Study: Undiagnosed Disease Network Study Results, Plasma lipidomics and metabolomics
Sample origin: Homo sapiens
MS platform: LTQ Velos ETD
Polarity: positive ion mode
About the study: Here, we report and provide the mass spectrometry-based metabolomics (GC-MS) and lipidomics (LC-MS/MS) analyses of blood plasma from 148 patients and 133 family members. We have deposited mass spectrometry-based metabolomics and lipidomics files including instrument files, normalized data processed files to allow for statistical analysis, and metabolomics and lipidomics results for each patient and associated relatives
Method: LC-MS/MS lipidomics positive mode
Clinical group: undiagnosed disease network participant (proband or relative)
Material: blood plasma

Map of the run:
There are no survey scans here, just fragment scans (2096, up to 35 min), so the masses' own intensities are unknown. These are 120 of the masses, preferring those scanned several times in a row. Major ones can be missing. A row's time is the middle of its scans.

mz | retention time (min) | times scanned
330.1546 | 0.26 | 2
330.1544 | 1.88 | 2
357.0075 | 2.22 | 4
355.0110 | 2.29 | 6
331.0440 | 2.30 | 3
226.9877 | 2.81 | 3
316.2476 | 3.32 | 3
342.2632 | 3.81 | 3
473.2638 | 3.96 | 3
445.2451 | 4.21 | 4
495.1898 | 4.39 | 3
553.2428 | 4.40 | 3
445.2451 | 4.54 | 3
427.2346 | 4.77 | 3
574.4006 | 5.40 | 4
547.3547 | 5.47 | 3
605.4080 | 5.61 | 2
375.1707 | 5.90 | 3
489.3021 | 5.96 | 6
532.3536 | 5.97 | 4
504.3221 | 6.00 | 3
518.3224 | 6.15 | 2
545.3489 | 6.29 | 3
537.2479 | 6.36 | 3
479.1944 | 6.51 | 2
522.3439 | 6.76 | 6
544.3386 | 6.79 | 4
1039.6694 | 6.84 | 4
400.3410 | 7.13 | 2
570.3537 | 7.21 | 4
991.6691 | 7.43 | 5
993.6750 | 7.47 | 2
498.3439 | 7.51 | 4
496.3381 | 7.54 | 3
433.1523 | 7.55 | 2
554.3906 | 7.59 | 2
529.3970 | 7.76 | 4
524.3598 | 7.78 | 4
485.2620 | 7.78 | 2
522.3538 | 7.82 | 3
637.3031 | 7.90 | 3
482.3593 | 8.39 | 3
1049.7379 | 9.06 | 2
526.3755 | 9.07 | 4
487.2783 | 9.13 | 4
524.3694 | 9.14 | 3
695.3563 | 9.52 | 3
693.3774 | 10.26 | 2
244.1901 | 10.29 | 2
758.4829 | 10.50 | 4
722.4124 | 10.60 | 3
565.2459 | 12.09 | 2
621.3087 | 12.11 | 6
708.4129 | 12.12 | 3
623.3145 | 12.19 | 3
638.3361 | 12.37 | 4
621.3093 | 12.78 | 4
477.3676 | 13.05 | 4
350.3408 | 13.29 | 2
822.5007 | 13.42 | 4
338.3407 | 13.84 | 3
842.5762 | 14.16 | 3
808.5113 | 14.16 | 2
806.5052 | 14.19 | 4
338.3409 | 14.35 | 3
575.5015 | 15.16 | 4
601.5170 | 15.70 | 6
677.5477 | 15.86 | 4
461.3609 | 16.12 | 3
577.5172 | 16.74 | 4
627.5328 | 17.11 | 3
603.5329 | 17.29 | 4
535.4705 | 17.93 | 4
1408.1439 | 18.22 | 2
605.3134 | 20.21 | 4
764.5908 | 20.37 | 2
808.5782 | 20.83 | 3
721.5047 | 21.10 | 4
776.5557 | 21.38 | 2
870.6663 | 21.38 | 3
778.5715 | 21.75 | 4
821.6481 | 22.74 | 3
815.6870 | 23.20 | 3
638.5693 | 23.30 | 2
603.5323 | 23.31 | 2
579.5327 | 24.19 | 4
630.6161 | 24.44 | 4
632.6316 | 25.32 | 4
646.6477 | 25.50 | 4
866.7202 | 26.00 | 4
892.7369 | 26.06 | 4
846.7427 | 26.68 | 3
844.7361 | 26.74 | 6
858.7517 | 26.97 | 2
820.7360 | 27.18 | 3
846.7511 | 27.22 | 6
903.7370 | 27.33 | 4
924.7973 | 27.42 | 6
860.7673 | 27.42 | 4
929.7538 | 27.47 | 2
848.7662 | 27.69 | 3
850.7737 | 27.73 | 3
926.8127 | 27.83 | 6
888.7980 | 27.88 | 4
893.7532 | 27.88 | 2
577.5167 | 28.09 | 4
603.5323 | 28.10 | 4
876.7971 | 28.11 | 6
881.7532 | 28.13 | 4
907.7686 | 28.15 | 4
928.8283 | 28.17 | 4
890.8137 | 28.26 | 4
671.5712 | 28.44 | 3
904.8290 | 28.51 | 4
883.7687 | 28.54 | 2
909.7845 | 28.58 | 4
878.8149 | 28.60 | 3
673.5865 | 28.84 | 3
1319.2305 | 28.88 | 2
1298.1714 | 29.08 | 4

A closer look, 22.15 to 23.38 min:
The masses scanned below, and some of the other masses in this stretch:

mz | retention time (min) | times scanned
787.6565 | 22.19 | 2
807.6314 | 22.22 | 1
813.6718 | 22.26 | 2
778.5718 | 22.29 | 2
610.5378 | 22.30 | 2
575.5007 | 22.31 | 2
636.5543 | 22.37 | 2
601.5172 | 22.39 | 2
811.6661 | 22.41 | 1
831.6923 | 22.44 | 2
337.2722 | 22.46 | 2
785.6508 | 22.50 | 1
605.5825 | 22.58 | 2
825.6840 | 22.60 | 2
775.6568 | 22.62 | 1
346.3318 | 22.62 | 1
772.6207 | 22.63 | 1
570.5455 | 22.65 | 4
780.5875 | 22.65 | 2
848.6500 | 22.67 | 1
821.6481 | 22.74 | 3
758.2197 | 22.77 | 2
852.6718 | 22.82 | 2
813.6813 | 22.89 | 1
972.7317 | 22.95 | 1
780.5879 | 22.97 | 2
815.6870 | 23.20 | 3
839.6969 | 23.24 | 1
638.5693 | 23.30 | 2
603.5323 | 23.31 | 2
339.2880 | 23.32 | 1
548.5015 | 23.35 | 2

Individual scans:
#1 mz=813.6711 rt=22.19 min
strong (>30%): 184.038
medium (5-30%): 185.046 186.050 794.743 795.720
Tentative composition C47H92N2O6P+. The selected precursor is its M+2 isotope peak.

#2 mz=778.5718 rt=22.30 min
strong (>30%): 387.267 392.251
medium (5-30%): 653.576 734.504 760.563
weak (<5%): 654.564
Ion formula C45H81NO7P+; adduct and structure open. A better scan would help confirm this.

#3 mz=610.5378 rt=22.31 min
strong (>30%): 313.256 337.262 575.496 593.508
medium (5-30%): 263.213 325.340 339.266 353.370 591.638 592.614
Tentative composition C37H72NO5+.

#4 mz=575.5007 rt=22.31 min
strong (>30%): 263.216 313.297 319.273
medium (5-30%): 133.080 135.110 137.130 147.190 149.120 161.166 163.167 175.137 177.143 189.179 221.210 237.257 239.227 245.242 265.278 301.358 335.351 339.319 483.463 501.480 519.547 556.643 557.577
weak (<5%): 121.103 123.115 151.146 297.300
Ion formula C37H67O4+; adduct and structure open. A better scan would help confirm this. Much of the strong signal is not assigned to this ion.

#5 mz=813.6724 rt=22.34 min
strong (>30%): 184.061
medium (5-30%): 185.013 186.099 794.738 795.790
Tentative composition C47H92N2O6P+. The selected precursor is its M+2 isotope peak.

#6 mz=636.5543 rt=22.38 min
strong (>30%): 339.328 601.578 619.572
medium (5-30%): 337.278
Likely inorganic or metal-containing ion. (p = 0.80)

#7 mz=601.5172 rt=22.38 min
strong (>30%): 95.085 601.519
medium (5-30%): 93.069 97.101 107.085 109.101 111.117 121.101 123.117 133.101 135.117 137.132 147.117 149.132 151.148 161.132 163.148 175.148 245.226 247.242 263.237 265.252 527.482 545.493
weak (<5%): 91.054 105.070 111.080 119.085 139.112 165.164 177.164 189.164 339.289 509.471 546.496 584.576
Tentative composition C39H69O4+. (p = 0.85).
Annotated peaks: 601.519 precursor; 545.493 C36H65O3+; 527.482 C36H63O2+; 509.471 C36H61O+; 339.289 C21H39O3+; 265.252 C18H33O+; 263.237 C18H31O+; 247.242 C18H31+; 245.226 C18H29+; 189.164 C14H21+; 177.164 C13H21+; 175.148 C13H19+; 165.164 C12H21+; 163.148 C12H19+; 161.132 C12H17+; 151.148 C11H19+; 149.132 C11H17+; 147.117 C11H15+; 139.112 C9H15O+; 137.132 C10H17+; 135.117 C10H15+; 133.101 C10H13+; 123.117 C9H15+; 121.101 C9H13+; 119.085 C9H11+; 111.117 C8H15+; 111.080 C7H11O+; 109.101 C8H13+; 107.085 C8H11+; 105.070 C8H9+; 97.101 C7H13+; 95.085 C7H11+; 93.069 C7H9+; 91.054 C7H7+

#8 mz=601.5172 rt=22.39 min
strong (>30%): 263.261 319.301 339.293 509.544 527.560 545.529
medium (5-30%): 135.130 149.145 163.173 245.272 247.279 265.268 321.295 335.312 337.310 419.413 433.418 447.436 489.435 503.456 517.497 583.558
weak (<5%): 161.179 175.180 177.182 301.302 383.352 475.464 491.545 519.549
Tentative composition C39H69O4+.

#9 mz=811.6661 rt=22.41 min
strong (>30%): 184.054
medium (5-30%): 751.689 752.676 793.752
Tentative composition C47H92N2O6P+. A better scan would help confirm this. Much of the strong signal is not assigned to this ion.

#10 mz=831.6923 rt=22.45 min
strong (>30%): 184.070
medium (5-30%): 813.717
Tentative composition C47H96N2O7P+.

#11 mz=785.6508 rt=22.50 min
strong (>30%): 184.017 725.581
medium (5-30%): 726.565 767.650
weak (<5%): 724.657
Tentative composition C45H90N2O6P+. A better scan would help confirm this.

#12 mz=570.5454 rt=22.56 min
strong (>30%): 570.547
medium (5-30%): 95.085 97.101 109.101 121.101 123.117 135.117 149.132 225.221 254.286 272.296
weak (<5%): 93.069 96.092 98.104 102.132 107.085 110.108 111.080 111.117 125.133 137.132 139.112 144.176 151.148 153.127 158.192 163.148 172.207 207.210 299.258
Tentative composition C35H72NO4+. A better scan would help confirm this. (p = 0.60).
Annotated peaks: 570.547 precursor; 299.258 C18H35O3+; 225.221 C15H29O+; 207.210 C15H27+; 163.148 C12H19+; 153.127 C10H17O+; 151.148 C11H19+; 149.132 C11H17+; 139.112 C9H15O+; 137.132 C10H17+; 135.117 C10H15+; 125.133 C9H17+; 123.117 C9H15+; 121.101 C9H13+; 111.117 C8H15+; 111.080 C7H11O+; 109.101 C8H13+; 107.085 C8H11+; 97.101 C7H13+; 95.085 C7H11+; 93.069 C7H9+

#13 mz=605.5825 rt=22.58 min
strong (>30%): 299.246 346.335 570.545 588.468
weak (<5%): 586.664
Likely inorganic or metal-containing ion. A better scan would help confirm this. (p = 0.78)

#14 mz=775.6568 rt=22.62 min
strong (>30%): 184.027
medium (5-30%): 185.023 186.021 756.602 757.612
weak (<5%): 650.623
Tentative composition C44H90N2O6P+. The selected precursor is its M+2 isotope peak.

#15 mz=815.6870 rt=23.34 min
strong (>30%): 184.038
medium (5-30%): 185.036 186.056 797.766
A weak lead: SM 42:2;O2, C47H93N2O6P, [M+H]+. The selected precursor is its M+2 isotope peak. (p = 0.52)

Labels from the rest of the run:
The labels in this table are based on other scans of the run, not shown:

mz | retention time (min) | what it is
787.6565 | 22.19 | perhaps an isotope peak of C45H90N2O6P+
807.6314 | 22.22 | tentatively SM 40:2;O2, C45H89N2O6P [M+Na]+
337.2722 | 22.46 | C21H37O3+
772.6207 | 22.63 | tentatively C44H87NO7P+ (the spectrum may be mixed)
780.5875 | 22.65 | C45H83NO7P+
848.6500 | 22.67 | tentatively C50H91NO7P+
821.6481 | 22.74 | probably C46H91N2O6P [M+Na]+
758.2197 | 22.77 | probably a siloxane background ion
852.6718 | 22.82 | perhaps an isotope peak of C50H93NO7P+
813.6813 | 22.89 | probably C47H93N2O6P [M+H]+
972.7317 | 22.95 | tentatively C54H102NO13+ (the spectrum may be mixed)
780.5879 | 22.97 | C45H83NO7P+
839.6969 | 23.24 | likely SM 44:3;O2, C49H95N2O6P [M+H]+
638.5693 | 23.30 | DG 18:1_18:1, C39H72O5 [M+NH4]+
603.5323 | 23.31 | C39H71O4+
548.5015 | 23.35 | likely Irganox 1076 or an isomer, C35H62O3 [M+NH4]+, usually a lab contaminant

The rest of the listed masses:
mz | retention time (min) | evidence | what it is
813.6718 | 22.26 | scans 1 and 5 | perhaps an isotope peak of C47H92N2O6P+
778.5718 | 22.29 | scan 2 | probably C45H81NO7P+
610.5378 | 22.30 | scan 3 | tentatively C37H72NO5+
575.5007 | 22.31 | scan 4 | probably C37H67O4+ (the spectrum may be mixed)
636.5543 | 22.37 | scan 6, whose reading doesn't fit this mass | unassigned
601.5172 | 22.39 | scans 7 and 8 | tentatively C39H69O4+
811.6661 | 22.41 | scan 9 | tentatively C47H92N2O6P+ (the spectrum may be mixed)
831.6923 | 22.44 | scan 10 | tentatively C47H96N2O7P+
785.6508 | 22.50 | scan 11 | tentatively C45H90N2O6P+
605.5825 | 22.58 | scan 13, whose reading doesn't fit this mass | unassigned
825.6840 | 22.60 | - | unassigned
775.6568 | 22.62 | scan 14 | perhaps an isotope peak of C44H90N2O6P+
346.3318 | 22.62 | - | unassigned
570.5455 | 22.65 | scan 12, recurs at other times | tentatively C35H72NO4+ (perhaps background, or a peak's tail)
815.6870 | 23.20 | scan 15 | perhaps an isotope peak of C47H94N2O6P+
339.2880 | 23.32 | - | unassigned